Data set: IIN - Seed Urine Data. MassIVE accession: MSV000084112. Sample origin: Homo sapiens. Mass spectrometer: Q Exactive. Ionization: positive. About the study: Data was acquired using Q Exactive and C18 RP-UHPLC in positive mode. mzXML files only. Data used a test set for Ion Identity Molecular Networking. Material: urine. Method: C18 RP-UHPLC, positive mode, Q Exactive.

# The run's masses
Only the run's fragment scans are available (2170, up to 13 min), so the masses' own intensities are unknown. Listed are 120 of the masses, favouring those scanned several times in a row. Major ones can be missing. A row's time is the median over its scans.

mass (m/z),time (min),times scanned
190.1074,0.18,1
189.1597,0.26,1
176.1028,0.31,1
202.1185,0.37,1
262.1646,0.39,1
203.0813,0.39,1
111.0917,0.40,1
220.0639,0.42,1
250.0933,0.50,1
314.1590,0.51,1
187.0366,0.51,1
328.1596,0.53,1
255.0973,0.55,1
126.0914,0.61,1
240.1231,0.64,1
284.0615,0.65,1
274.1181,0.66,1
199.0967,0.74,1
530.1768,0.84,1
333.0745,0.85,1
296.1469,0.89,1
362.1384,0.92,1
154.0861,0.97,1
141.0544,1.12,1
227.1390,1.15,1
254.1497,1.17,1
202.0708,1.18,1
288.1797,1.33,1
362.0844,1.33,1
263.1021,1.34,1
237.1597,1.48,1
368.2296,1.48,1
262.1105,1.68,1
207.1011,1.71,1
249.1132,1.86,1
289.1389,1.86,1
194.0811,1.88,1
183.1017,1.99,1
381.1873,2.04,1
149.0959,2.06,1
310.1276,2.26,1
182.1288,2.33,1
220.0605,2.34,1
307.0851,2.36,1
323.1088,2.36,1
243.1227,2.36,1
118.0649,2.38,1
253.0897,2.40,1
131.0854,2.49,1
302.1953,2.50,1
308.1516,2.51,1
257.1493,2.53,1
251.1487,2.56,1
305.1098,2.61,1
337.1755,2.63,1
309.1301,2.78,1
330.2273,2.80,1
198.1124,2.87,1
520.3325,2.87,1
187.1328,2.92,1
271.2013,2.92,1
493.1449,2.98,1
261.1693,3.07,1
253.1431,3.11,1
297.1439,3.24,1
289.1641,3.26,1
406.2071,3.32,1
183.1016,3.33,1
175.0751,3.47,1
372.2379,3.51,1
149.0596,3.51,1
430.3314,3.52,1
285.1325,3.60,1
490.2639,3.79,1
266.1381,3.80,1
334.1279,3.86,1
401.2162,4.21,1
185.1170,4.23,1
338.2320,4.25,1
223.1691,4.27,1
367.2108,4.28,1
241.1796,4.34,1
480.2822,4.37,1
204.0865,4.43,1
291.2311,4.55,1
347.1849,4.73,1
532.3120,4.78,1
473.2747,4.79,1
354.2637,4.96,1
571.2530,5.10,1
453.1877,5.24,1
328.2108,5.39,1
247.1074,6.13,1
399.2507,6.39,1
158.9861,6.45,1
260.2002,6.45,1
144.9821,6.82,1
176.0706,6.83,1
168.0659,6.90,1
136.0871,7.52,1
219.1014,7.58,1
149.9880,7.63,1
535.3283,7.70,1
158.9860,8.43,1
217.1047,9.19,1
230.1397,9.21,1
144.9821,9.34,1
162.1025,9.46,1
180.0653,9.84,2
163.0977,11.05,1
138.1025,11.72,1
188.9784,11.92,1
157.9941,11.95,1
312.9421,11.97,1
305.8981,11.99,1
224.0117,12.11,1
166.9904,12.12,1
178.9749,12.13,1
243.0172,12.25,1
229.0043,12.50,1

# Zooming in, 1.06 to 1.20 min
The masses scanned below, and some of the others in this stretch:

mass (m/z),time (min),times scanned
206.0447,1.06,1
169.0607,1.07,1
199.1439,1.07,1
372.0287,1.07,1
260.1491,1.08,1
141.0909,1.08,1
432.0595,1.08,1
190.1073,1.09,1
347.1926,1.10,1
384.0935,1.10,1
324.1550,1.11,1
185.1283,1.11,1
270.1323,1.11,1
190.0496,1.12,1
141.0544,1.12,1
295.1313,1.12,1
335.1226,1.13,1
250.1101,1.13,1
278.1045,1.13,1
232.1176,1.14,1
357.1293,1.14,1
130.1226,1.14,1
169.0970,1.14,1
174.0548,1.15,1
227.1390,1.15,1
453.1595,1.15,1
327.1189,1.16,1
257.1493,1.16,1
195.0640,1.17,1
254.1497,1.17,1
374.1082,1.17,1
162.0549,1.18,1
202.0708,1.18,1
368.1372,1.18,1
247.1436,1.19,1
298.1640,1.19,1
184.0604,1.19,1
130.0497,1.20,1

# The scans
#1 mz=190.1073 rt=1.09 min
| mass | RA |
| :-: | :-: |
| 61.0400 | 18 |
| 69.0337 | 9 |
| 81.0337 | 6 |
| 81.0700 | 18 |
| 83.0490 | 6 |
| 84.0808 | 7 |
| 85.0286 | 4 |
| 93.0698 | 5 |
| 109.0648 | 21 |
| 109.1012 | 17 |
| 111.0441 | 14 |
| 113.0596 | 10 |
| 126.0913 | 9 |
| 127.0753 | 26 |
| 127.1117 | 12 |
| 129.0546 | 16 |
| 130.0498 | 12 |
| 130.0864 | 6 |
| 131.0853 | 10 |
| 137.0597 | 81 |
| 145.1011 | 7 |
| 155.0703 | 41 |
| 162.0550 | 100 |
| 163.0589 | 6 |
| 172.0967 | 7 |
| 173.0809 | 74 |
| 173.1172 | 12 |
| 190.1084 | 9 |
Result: Ion C8H16NO4+, likely [M+NH4]+ of C8H12O4; structure open.
Annotated peaks:
- 69.0337: C4H5O+
- 81.0337: C5H5O+
- 81.0700: C6H9+
- 83.0490: C5H7O+
- 85.0286: C4H5O2+
- 93.0698: C7H9+
- 109.0648: C7H9O+
- 111.0441: C6H7O2+
- 113.0596: C6H9O2+ loss of C2H7NO2
- 127.0753: C7H11O2+ loss of CH5NO2
- 129.0546: C6H9O3+ loss of C2H7NO
- 137.0597: C8H9O2+ loss of 2 H2O + NH3
- 155.0703: C8H11O3+ loss of H2O + NH3
- 172.0967: C8H14NO3+ loss of H2O
- 173.0809: C8H13O4+ loss of NH3
- 190.1084: C8H16NO4+ (precursor)

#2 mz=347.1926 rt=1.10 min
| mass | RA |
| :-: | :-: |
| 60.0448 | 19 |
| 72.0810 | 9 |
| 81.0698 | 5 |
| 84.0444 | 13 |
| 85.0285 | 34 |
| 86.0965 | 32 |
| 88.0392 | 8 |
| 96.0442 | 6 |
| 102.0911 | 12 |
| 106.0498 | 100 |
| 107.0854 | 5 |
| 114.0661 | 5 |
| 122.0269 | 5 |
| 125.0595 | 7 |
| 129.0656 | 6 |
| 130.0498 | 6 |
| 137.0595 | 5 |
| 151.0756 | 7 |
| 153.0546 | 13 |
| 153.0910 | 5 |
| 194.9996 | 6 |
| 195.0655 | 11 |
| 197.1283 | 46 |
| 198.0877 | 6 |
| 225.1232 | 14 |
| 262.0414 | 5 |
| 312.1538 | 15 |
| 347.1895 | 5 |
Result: Ion C14H27N4O6+, likely [M+NH4]+ of C14H23N3O6; structure open.
Annotated peaks:
- 60.0448: C2H6NO+
- 72.0810: C4H10N+
- 81.0698: C6H9+
- 84.0444: C4H6NO+
- 85.0285: C4H5O2+
- 86.0965: C5H12N+
- 88.0392: C3H6NO2+
- 96.0442: C5H6NO+
- 102.0911: C5H12NO+
- 106.0498: C3H8NO3+
- 107.0854: C8H11+
- 114.0661: C4H8N3O+
- 125.0595: C7H9O2+
- 129.0656: C5H9N2O2+
- 130.0498: C5H8NO3+
- 137.0595: C8H9O2+
- 151.0756: C9H11O2+
- 153.0546: C8H9O3+
- 153.0910: C9H13O2+
- 197.1283: C10H17N2O2+
- 198.0877: C8H12N3O3+
- 225.1232: C11H17N2O3+
- 312.1538: C14H22N3O5+ loss of H2O + NH3
- 347.1895: C14H27N4O6+ (precursor)
Chance of each structure:
- Gln-Ile-Ser, CCC(C)C(NC(=O)C(N)CCC(N)=O)C(=O)NC(CO)C(=O)O as [M+H]+: 0.05
- Gln-Leu-Ser, CC(C)CC(NC(=O)C(N)CCC(N)=O)C(=O)NC(CO)C(=O)O as [M+H]+: 0.05
- CC(C)CC(NC(=O)C1CCC(=O)N1)C(=O)NC(CO)C(=O)O as [M+NH4]+ (in silico): 0.04
- other: 0.86

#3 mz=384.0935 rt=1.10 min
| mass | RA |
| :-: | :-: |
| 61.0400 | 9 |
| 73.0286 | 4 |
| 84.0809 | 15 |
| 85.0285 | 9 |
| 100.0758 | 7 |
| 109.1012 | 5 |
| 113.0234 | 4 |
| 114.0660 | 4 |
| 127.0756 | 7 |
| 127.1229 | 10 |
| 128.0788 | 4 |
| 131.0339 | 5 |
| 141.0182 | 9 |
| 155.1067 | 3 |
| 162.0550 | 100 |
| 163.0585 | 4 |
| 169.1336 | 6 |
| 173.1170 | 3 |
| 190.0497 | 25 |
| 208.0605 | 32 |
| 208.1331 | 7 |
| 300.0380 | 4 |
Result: Ion C16H18NO10+, likely [M+H]+ of C16H17NO10; structure open.
Annotated peaks:
- 84.0809: C5H10N+
- 85.0285: C4H5O2+
- 100.0758: C5H10NO+
- 109.1012: C8H13+
- 127.0756: C7H11O2+
- 131.0339: C5H7O4+
- 141.0182: C6H5O4+
- 162.0550: C9H8NO2+
- 190.0497: C10H8NO3+
- 208.0605: C10H10NO4+

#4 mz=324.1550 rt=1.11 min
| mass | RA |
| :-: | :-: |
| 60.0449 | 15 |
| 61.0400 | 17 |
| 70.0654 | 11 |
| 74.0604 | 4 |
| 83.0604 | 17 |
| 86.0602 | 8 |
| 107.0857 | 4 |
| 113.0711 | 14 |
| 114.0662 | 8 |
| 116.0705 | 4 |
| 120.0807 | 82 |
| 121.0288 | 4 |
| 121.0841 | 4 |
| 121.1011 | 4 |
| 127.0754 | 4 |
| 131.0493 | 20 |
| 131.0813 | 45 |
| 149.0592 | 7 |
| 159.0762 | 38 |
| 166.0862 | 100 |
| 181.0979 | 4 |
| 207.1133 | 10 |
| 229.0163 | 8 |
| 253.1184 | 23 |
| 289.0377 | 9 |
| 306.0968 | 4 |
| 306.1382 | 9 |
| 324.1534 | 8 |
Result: Likely Ala-Ser-Phe, CC(N)C(=O)NC(CO)C(=O)NC(Cc1ccccc1)C(=O)O or a close isomer (C15H21N3O5, [M+H]+).
Annotated peaks:
- 60.0449: C2H6NO+
- 70.0654: C4H8N+
- 83.0604: C4H7N2+
- 86.0602: C4H8NO+
- 113.0711: C5H9N2O+
- 114.0662: C4H8N3O+
- 120.0807: C8H10N+
- 121.0288: C7H5O2+
- 131.0493: C9H7O+
- 131.0813: C5H11N2O2+
- 149.0592: C9H9O2+
- 159.0762: C6H11N2O3+
- 166.0862: C9H12NO2+
- 181.0979: C9H13N2O2+
- 207.1133: C11H15N2O2+
- 253.1184: C12H17N2O4+ loss of C3H5NO
- 324.1534: C15H22N3O5+ (precursor)

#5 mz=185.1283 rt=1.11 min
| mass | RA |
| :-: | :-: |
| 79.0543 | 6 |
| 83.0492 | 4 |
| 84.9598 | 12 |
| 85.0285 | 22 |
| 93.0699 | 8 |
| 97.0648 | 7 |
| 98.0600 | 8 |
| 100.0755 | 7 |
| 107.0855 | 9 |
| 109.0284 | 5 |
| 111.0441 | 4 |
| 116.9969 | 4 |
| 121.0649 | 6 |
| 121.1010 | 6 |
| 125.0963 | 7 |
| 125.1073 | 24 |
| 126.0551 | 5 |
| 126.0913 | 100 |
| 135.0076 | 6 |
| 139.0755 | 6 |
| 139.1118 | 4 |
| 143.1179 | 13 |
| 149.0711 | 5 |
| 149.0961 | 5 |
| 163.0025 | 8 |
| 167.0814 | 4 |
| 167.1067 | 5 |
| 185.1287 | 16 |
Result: Tentatively N-[3-(2-oxopyrrolidin-1-yl)propyl]acetamide, CC(=O)NCCCN1CCCC1=O or a related isomer (C9H16N2O2, [M+H]+).
Annotated peaks:
- 79.0543: C6H7+
- 83.0492: C5H7O+
- 85.0285: C4H5O2+
- 93.0699: C7H9+ loss of C2H8N2O2
- 97.0648: C6H9O+ loss of C3H8N2O
- 98.0600: C5H8NO+ loss of C4H9NO
- 100.0755: C5H10NO+ loss of C4H7NO
- 107.0855: C8H11+ loss of CH6N2O2
- 111.0441: C6H7O2+ loss of C3H10N2
- 121.0649: C8H9O+
- 125.0963: C8H13O+ loss of CH4N2O
- 125.1073: C7H13N2+ loss of C2H4O2
- 126.0551: C6H8NO2+ loss of C3H9N
- 126.0913: C7H12NO+ loss of C2H5NO
- 139.0755: C8H11O2+ loss of CH6N2
- 143.1179: C7H15N2O+ loss of C2H2O
- 185.1287: C9H17N2O2+ (precursor)
Chance of each structure for C9H16N2O2 [M+H]+:
- N-[3-(2-oxopyrrolidin-1-yl)propyl]acetamide, CC(=O)NCCCN1CCCC1=O: 0.48
- other: 0.52

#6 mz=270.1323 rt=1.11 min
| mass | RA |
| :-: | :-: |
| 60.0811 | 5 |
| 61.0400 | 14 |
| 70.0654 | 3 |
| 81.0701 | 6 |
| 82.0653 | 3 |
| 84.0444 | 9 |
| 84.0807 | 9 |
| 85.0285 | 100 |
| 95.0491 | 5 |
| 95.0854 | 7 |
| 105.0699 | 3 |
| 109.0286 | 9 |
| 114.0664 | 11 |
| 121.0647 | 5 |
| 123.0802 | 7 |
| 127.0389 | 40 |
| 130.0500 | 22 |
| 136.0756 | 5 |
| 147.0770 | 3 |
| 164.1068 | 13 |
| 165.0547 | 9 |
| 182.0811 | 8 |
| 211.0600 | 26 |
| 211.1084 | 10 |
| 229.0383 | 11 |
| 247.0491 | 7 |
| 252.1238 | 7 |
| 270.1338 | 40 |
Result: Ion C13H20NO5+, likely [M+H]+ of C13H19NO5; structure open.
Annotated peaks:
- 60.0811: C3H10N+
- 81.0701: C6H9+
- 84.0444: C4H6NO+
- 84.0807: C5H10N+
- 85.0285: C4H5O2+
- 95.0491: C6H7O+
- 95.0854: C7H11+
- 109.0286: C6H5O2+
- 121.0647: C8H9O+
- 123.0802: C8H11O+
- 127.0389: C6H7O3+
- 130.0500: C5H8NO3+
- 136.0756: C8H10NO+
- 164.1068: C10H14NO+
- 165.0547: C9H9O3+
- 182.0811: C9H12NO3+ loss of C4H8O2
- 211.0600: C10H11O5+ loss of C3H9N
- 252.1238: C13H18NO4+ loss of H2O
- 270.1338: C13H20NO5+ (precursor)

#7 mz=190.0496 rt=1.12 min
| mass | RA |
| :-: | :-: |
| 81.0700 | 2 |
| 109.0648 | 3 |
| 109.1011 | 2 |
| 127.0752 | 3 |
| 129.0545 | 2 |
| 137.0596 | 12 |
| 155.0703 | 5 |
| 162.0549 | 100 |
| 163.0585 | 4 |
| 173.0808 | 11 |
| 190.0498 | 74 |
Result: [M+H]+ of C10H7NO3; best candidate, uncertain: Kynurenic acid, O=C(O)c1cc(=O)c2ccccc2[nH]1.
Annotated peaks:
- 162.0549: C9H8NO2+ loss of CO
- 190.0498: C10H8NO3+ (precursor)
Chance of each structure for C10H7NO3 [M+H]+:
- Kynurenic acid, O=C(O)c1cc(=O)c2ccccc2[nH]1: 0.63
- 8-hydroxy-2-quinolinecarboxylic acid, O=C(O)c1ccc2cccc(O)c2n1: 0.06
- other: 0.31

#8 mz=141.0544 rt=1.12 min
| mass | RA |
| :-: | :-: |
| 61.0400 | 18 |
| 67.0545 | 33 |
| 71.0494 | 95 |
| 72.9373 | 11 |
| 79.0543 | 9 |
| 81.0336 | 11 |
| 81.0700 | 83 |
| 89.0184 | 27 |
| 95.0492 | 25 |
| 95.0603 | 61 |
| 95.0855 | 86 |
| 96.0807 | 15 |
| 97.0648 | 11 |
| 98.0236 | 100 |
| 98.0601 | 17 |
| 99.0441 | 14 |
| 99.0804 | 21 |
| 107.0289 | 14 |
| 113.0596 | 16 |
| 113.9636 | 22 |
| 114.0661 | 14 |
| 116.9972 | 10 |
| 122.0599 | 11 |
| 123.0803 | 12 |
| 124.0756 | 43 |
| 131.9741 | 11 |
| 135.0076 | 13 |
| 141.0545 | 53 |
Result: Ion formula probably C7H9O3+.

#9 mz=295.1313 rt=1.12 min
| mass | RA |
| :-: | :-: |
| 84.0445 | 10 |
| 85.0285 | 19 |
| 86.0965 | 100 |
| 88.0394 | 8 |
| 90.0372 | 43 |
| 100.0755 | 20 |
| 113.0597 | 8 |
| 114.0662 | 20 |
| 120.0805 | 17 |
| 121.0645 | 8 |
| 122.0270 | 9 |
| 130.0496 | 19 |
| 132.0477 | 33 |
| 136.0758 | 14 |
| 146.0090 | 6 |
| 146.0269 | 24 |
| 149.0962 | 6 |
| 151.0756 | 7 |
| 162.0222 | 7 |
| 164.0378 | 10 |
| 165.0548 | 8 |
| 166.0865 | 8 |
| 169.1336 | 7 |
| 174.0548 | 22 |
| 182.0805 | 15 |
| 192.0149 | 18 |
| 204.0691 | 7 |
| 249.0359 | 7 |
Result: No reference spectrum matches. Candidate ion formulas, none certain: C11H23N2O5S+, score 0.25. Small ions: 149.0962 C10H13O+, 136.0758 C8H10NO+, 130.0496 C5H8NO3+, 120.0805 C8H10N+, 88.0394 C3H6NO2+, 86.0965 C5H12N+, 85.0285 C4H5O2+, 84.0445 C4H6NO+.

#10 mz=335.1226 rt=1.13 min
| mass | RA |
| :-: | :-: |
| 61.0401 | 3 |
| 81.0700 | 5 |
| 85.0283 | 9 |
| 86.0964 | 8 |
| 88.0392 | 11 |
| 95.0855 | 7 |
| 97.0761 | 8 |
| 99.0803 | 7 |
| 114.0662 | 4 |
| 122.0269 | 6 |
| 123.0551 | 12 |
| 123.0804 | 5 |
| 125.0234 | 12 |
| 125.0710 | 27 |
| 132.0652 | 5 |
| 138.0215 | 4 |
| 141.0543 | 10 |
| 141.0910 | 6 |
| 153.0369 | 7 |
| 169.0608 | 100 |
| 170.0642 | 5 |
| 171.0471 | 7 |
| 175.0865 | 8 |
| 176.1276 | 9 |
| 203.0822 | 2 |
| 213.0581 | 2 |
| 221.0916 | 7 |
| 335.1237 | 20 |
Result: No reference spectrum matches. Candidate ion formulas, none certain: C16H19N2O6+, score 0.19. Small ions: 169.0608 C7H9N2O3+, 125.0710 C6H9N2O+, 125.0234 C6H5O3+, 97.0761 C5H9N2+, 95.0855 C7H11+, 88.0392 C3H6NO2+, 86.0964 C5H12N+, 85.0283 C4H5O2+, 81.0700 C6H9+.

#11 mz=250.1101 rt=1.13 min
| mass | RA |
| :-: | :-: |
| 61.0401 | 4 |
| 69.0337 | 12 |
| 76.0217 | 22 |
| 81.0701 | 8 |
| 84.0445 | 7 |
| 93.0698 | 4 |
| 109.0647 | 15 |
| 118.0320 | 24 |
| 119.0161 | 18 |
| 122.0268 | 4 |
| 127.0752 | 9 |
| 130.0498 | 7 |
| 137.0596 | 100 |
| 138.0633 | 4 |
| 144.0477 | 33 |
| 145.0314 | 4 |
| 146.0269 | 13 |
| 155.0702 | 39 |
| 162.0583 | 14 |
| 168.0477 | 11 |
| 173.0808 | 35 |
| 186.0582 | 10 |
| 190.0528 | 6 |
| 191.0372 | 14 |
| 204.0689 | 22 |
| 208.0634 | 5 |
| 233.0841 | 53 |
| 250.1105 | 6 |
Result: Ion formula probably C10H20NO4S+.
Annotated peaks:
- 69.0337: C4H5O+
- 76.0217: C2H6NS+
- 81.0701: C6H9+
- 84.0445: C4H6NO+
- 93.0698: C7H9+
- 109.0647: C7H9O+
- 118.0320: C4H8NOS+
- 119.0161: C4H7O2S+
- 127.0752: C7H11O2+
- 130.0498: C5H8NO3+
- 137.0596: C8H9O2+
- 144.0477: C6H10NOS+
- 146.0269: C5H8NO2S+
- 155.0702: C8H11O3+
- 162.0583: C6H12NO2S+ loss of C4H8O2
- 168.0477: C8H10NOS+
- 173.0808: C8H13O4+ loss of C2H7NS
- 186.0582: C8H12NO2S+
- 190.0528: C7H12NO3S+ loss of C3H8O
- 191.0372: C7H11O4S+ loss of C3H9N
- 204.0689: C8H14NO3S+ loss of C2H6O
- 208.0634: C7H14NO4S+ loss of C3H6
- 233.0841: C10H17O4S+ loss of NH3
- 250.1105: C10H20NO4S+ (precursor)

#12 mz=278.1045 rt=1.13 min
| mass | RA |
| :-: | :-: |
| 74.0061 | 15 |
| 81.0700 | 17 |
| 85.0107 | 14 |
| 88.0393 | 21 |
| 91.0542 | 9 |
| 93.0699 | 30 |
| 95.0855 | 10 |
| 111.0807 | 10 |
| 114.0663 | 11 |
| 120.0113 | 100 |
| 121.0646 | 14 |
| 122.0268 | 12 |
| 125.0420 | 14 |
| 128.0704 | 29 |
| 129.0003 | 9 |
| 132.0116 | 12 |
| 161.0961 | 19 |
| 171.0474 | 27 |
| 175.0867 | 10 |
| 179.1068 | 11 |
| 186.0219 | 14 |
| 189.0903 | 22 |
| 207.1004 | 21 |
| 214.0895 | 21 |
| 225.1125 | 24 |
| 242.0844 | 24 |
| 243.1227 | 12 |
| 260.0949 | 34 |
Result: Ion formula probably C11H20NO5S+.
Annotated peaks:
- 74.0061: C2H4NS+
- 81.0700: C6H9+
- 85.0107: C4H5S+
- 88.0393: C3H6NO2+
- 91.0542: C7H7+
- 93.0699: C7H9+
- 95.0855: C7H11+
- 111.0807: C7H11O+
- 120.0113: C3H6NO2S+
- 121.0646: C8H9O+
- 122.0268: C3H8NO2S+
- 125.0420: C7H9S+
- 128.0704: C6H10NO2+
- 129.0003: C5H5O2S+
- 132.0116: C4H6NO2S+
- 171.0474: C8H11O2S+
- 179.1068: C11H15O2+
- 214.0895: C10H16NO2S+ loss of CH2O2 + H2O
- 242.0844: C11H16NO3S+ loss of 2 H2O
- 260.0949: C11H18NO4S+ loss of H2O

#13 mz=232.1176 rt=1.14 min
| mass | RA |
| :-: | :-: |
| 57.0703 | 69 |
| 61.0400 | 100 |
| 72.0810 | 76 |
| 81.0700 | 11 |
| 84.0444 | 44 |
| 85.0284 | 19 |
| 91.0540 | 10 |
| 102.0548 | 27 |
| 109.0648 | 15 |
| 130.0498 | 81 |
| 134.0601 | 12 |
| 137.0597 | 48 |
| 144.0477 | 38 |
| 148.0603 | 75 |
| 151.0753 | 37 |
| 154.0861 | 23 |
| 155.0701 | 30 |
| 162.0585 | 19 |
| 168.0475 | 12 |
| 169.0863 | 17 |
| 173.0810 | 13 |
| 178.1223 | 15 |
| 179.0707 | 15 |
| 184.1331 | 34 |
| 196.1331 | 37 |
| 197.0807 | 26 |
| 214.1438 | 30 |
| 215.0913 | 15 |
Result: Ion C10H18NO5+, likely [M+H]+ of C10H17NO5; structure open.
Annotated peaks:
- 57.0703: C4H9+
- 72.0810: C4H10N+
- 81.0700: C6H9+
- 84.0444: C4H6NO+
- 85.0284: C4H5O2+
- 91.0540: C7H7+
- 102.0548: C4H8NO2+
- 109.0648: C7H9O+
- 130.0498: C5H8NO3+
- 134.0601: C8H8NO+
- 137.0597: C8H9O2+
- 148.0603: C5H10NO4+ loss of C5H8O
- 151.0753: C9H11O2+
- 154.0861: C8H12NO2+ loss of C2H6O3
- 155.0701: C8H11O3+ loss of C2H7NO2
- 169.0863: C9H13O3+ loss of CH5NO2
- 173.0810: C8H13O4+ loss of C2H5NO
- 179.0707: C10H11O3+ loss of 2 H2O + NH3
- 197.0807: C10H13O4+ loss of H2O + NH3
- 215.0913: C10H15O5+ loss of NH3
Chance of each structure for C10H17NO5 [M+H]+:
- CC(C)CC(=O)NC(CCC(=O)O)C(=O)O: 0.19
- 2-(2-methylbutanoylamino)pentanedioic acid, CCC(C)C(=O)NC(CCC(=O)O)C(=O)O: 0.10
- other: 0.71

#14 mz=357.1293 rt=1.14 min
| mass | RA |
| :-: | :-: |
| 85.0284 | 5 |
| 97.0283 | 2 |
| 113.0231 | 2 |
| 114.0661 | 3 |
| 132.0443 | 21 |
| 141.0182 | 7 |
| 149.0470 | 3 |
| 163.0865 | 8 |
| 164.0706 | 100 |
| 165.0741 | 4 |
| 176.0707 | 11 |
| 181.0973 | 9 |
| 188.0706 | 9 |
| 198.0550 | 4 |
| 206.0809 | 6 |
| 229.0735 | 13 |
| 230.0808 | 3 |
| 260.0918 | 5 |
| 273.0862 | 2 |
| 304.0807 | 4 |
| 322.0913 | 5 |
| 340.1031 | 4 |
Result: Ion C15H21N2O8+, likely [M+NH4]+ of C15H17NO8; structure open.
Annotated peaks:
- 85.0284: C4H5O2+
- 132.0443: C8H6NO+
- 141.0182: C6H5O4+
- 163.0865: C9H11N2O+
- 164.0706: C9H10NO2+
- 176.0707: C10H10NO2+
- 181.0973: C9H13N2O2+
- 188.0706: C11H10NO2+
- 198.0550: C12H8NO2+
- 206.0809: C11H12NO3+
- 229.0735: C13H11NO3+•
- 260.0918: C14H14NO4+
- 322.0913: C15H16NO7+ loss of H2O + NH3
- 340.1031: C15H18NO8+ loss of NH3
Chance of each structure for C15H17NO8 [M+NH4]+:
- 6-Hydroxy-5-methoxyindole glucuronide, COc1cc2cc[nH]c2cc1OC1OC(C(=O)O)C(O)C(O)C1O: 0.11
- 5-Hydroxy-6-methoxyindole glucuronide, COc1cc2[nH]ccc2cc1OC1OC(C(=O)O)C(O)C(O)C1O: 0.04
- other: 0.85

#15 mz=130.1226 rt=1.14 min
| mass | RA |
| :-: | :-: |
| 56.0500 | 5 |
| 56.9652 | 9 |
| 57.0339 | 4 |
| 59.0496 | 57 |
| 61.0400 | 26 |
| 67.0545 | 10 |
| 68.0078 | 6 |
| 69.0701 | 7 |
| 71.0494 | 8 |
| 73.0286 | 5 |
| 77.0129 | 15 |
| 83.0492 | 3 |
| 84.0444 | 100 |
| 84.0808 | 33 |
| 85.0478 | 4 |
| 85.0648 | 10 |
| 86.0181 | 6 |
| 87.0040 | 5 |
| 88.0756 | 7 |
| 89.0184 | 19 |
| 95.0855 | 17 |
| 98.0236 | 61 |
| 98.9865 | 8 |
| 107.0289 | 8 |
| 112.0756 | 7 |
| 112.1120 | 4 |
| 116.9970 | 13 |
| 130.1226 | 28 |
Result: Ion C7H16NO+, likely [M+H]+ of C7H15NO; structure open. Much of the strong signal is not assigned to this ion.

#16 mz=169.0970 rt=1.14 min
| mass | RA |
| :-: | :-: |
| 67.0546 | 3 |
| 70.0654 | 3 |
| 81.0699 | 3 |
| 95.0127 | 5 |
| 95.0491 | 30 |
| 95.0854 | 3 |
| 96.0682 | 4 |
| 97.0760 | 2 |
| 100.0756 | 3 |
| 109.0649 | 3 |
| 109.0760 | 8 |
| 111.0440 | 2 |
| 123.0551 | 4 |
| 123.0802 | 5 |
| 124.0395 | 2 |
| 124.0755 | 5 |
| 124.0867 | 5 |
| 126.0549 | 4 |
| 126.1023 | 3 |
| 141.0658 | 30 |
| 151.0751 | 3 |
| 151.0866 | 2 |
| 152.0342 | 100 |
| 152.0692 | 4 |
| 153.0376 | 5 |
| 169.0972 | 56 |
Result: Ion C8H13N2O2+, likely [M+H]+ of C8H12N2O2; structure open.

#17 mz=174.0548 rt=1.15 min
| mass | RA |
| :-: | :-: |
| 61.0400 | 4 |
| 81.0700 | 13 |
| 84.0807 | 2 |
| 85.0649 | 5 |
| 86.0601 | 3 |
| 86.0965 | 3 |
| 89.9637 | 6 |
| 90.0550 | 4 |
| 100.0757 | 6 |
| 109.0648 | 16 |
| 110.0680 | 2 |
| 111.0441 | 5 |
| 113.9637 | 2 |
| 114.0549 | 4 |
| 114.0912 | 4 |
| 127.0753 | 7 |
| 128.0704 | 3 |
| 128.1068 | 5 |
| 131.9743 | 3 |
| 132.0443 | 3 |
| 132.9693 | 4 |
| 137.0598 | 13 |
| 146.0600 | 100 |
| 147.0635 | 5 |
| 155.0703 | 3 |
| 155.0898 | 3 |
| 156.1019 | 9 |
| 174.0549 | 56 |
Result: Ion C10H8NO2+, likely [M+H]+ of C10H7NO2; structure open.
Annotated peaks:
- 146.0600: C9H8NO+ loss of CO
- 174.0549: C10H8NO2+ (precursor)
Chance of each structure for C10H7NO2 [M+H]+:
- 2-quinolinecarboxylic acid, O=C(O)c1ccc2ccccc2n1: 0.21
- other: 0.79

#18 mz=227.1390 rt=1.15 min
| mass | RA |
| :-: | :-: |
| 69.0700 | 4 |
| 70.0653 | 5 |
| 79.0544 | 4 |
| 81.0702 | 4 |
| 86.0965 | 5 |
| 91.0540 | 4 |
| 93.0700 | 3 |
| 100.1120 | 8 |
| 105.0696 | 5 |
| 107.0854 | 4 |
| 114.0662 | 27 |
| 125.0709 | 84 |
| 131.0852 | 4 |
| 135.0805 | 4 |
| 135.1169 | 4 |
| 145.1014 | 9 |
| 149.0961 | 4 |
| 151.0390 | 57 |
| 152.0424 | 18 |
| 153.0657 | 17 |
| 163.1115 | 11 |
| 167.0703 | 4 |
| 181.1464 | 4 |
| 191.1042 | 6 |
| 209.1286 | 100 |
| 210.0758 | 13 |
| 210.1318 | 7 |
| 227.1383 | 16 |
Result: Ion C11H19N2O3+, likely [M+H]+ of C11H18N2O3; structure open.
Annotated peaks:
- 70.0653: C4H8N+
- 81.0702: C6H9+
- 86.0965: C5H12N+
- 100.1120: C6H14N+
- 105.0696: C8H9+
- 107.0854: C8H11+
- 125.0709: C6H9N2O+
- 135.1169: C10H15+ loss of CH4N2O3
- 149.0961: C10H13O+ loss of CH6N2O2
- 153.0657: C7H9N2O2+ loss of C4H10O
- 209.1286: C11H17N2O2+ loss of H2O
- 227.1383: C11H19N2O3+ (precursor)
Chance of each structure for C11H18N2O3 [M+H]+:
- cyclo(2-Hydroxy-Pro-Leu), CC(C)CC1NC(=O)C2(O)CCCN2C1=O: 0.07
- Cyclo-(L-Pro-4-OH-Leu), CC(C)(O)CC1NC(=O)C2CCCN2C1=O: 0.06
- other: 0.87

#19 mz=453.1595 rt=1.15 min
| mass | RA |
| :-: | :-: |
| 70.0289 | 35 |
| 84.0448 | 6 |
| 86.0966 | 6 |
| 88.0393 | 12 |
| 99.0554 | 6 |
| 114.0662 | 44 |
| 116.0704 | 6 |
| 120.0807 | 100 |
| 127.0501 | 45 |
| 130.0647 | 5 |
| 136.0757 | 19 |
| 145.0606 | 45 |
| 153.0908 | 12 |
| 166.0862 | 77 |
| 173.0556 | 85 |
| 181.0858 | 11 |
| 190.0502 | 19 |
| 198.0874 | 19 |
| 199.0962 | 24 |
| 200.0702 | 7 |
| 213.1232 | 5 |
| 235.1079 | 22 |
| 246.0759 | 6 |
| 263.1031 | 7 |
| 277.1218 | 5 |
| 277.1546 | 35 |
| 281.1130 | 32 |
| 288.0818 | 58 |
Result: Ion C19H25N4O9+, likely [M+H]+ of C19H24N4O9; structure open.
Annotated peaks:
- 70.0289: C3H4NO+
- 84.0448: C4H6NO+
- 86.0966: C5H12N+
- 88.0393: C3H6NO2+
- 99.0554: C4H7N2O+
- 114.0662: C4H8N3O+
- 120.0807: C8H10N+
- 127.0501: C5H7N2O2+
- 130.0647: C9H8N+
- 136.0757: C8H10NO+
- 145.0606: C5H9N2O3+
- 153.0908: C9H13O2+
- 166.0862: C9H12NO2+
- 173.0556: C6H9N2O4+
- 181.0858: C10H13O3+
- 190.0502: C10H8NO3+
- 198.0874: C8H12N3O3+
- 199.0962: C10H15O4+
- 200.0702: C12H10NO2+
- 213.1232: C10H17N2O3+
- 235.1079: C12H15N2O3+
- 246.0759: C13H12NO4+
- 263.1031: C13H15N2O4+
- 277.1546: C15H21N2O3+
- 281.1130: C13H17N2O5+
- 288.0818: C10H14N3O7+
Chance of each structure for C19H24N4O9 [M+H]+:
- NCC(=O)NC(CC(=O)O)C(=O)NC(CC(=O)O)C(=O)NC(Cc1ccccc1)C(=O)O (in silico): 0.07
- NC(CC(=O)O)C(=O)NCC(=O)NC(CC(=O)O)C(=O)NC(Cc1ccccc1)C(=O)O (in silico): 0.04
- other: 0.89

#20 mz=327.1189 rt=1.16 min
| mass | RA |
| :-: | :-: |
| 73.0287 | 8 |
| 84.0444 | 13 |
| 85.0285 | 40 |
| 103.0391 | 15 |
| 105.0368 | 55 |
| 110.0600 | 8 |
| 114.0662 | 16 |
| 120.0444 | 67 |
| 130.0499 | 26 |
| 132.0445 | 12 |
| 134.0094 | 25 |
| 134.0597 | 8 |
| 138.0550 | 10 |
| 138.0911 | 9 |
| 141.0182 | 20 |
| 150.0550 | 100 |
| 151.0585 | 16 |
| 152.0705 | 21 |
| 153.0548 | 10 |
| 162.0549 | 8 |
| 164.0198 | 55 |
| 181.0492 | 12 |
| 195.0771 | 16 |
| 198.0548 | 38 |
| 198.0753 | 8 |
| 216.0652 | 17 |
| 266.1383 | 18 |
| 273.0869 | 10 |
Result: Ion C14H19N2O7+, likely [M+H]+ of C14H18N2O7; structure open.
Annotated peaks:
- 73.0287: C3H5O2+
- 84.0444: C4H6NO+
- 85.0285: C4H5O2+
- 103.0391: C4H7O3+
- 110.0600: C6H8NO+
- 120.0444: C7H6NO+
- 130.0499: C5H8NO3+
- 132.0445: C8H6NO+
- 134.0597: C8H8NO+
- 138.0550: C7H8NO2+
- 138.0911: C8H12NO+
- 141.0182: C6H5O4+
- 150.0550: C8H8NO2+
- 152.0705: C8H10NO2+
- 153.0548: C8H9O3+
- 162.0549: C9H8NO2+
- 164.0198: C4H6NO6+
- 181.0492: C9H9O4+
- 195.0771: C9H11N2O3+
- 198.0548: C12H8NO2+
- 198.0753: C9H12NO4+
- 216.0652: C12H10NO3+
- 273.0869: C14H13N2O4+ loss of 3 H2O

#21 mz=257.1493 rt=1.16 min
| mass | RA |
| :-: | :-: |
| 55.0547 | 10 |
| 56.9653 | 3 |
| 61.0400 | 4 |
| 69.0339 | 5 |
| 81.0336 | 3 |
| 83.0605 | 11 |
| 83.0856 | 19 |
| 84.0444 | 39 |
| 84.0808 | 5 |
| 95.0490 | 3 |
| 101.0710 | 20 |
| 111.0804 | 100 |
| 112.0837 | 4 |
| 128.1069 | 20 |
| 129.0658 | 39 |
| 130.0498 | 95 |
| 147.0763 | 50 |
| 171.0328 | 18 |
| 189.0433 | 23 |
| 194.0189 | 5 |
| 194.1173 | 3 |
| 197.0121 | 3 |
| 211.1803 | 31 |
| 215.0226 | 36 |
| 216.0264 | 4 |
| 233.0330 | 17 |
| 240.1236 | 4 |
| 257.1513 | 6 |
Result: Ion C12H21N2O4+, likely [M+H]+ of C12H20N2O4; structure open.
Annotated peaks:
- 55.0547: C4H7+
- 69.0339: C4H5O+
- 83.0605: C4H7N2+
- 83.0856: C6H11+
- 84.0444: C4H6NO+
- 84.0808: C5H10N+
- 101.0710: C4H9N2O+
- 111.0804: C7H11O+
- 128.1069: C7H14NO+
- 129.0658: C5H9N2O2+
- 130.0498: C5H8NO3+
- 147.0763: C5H11N2O3+
- 240.1236: C12H18NO4+ loss of NH3
- 257.1513: C12H21N2O4+ (precursor)
Chance of each structure for C12H20N2O4 [M+H]+:
- N(2)-[(2E)-3-methylhex-2-enoyl]-glutamine, CCCC(C)=CC(=O)NC(CCC(N)=O)C(=O)O: 0.17
- 5-amino-2-(hept-2-enoylamino)-5-oxopentanoic acid, CCCCC=CC(=O)NC(CCC(N)=O)C(=O)O (in silico): 0.06
- other: 0.77

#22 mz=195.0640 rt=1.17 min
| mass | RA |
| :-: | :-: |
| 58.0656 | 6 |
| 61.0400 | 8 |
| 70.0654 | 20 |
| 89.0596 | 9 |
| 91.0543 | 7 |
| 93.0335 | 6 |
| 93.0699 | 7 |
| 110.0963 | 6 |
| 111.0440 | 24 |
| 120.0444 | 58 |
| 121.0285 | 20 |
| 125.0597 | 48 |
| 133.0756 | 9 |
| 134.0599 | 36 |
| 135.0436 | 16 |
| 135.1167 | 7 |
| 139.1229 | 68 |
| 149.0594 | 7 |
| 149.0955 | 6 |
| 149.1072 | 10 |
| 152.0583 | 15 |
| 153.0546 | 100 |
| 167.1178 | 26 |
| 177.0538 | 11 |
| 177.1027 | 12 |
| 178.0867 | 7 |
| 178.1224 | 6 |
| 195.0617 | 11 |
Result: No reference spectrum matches. Formula: undetermined. Neutral losses: H2O to 177.0538, C2H2O to 153.0546, HNCO to 152.0583, C2H4O2 to 135.0436. Small ions: 93.0699 C7H9+, 93.0335 C6H5O+, 91.0543 C7H7+, 89.0596 C4H9O2+, 58.0656 C3H8N+.

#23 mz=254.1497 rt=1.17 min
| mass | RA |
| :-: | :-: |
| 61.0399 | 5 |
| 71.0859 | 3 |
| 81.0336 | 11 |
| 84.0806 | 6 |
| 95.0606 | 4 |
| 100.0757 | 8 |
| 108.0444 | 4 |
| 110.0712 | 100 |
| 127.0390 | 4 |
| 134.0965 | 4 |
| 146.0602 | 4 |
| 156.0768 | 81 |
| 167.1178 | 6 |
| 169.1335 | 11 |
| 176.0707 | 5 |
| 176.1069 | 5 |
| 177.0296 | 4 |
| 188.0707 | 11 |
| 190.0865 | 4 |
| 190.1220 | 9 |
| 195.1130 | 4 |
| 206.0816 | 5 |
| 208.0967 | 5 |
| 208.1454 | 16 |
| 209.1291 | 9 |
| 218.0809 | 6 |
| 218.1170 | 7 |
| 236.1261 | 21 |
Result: Level 3: C12H19N3O3 | [M+H]+ | CCCCCC(=O)NC(Cc1c[nH]cn1)C(=O)O or isomer.
Annotated peaks:
- 71.0859: C5H11+
- 84.0806: C5H10N+
- 95.0606: C5H7N2+
- 100.0757: C5H10NO+
- 110.0712: C5H8N3+
- 134.0965: C9H12N+
- 156.0768: C6H10N3O2+ loss of C6H10O
- 167.1178: C9H15N2O+ loss of C3H5NO2
- 169.1335: C9H17N2O+ loss of C3H3NO2
- 176.1069: C11H14NO+ loss of CH6N2O2
- 195.1130: C10H15N2O2+ loss of C2H5NO
- 208.0967: C11H14NO3+ loss of CH6N2
- 208.1454: C11H18N3O+ loss of CH2O2
- 209.1291: C11H17N2O2+ loss of CH3NO

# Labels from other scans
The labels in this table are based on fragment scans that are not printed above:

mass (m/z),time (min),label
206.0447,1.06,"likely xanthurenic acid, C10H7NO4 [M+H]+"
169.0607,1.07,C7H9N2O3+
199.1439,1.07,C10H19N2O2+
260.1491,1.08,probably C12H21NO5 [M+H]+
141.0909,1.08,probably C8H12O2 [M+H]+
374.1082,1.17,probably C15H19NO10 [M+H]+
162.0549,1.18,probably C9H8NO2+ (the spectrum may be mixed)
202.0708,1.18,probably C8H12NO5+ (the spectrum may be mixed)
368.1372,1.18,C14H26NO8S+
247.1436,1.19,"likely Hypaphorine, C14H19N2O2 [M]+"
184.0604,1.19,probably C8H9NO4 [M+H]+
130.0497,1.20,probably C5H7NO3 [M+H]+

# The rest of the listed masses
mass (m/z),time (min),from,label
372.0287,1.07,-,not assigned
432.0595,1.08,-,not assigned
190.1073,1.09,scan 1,probably C8H12O4 [M+NH4]+
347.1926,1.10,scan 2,probably C14H23N3O6 [M+NH4]+
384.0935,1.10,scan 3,probably C16H17NO10 [M+H]+
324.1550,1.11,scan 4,"likely Ala-Ser-Phe or an isomer, C15H21N3O5 [M+H]+"
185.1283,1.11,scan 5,"tentatively N-[3-(2-oxopyrrolidin-1-yl)propyl]acetamide or an isomer, C9H16N2O2 [M+H]+"
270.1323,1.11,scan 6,probably C13H19NO5 [M+H]+
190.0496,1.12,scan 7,"tentatively Kynurenic acid, C10H7NO3 [M+H]+"
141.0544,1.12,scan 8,tentatively C7H9O3+
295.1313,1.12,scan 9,not assigned
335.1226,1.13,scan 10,not assigned
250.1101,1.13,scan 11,tentatively C10H20NO4S+
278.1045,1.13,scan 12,tentatively C11H20NO5S+
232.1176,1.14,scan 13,probably C10H17NO5 [M+H]+
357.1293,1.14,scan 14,probably C15H17NO8 [M+NH4]+
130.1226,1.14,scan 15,probably C7H15NO [M+H]+ (the spectrum may be mixed)
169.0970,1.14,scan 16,probably C8H12N2O2 [M+H]+
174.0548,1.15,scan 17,probably C10H7NO2 [M+H]+
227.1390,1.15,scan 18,probably C11H18N2O3 [M+H]+
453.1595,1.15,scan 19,probably C19H24N4O9 [M+H]+
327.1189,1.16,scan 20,probably C14H18N2O7 [M+H]+
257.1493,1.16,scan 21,probably C12H20N2O4 [M+H]+
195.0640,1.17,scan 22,not assigned
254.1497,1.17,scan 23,"tentatively CCCCCC(=O)NC(Cc1c[nH]cn1)C(=O)O or an isomer, C12H19N3O3 [M+H]+"
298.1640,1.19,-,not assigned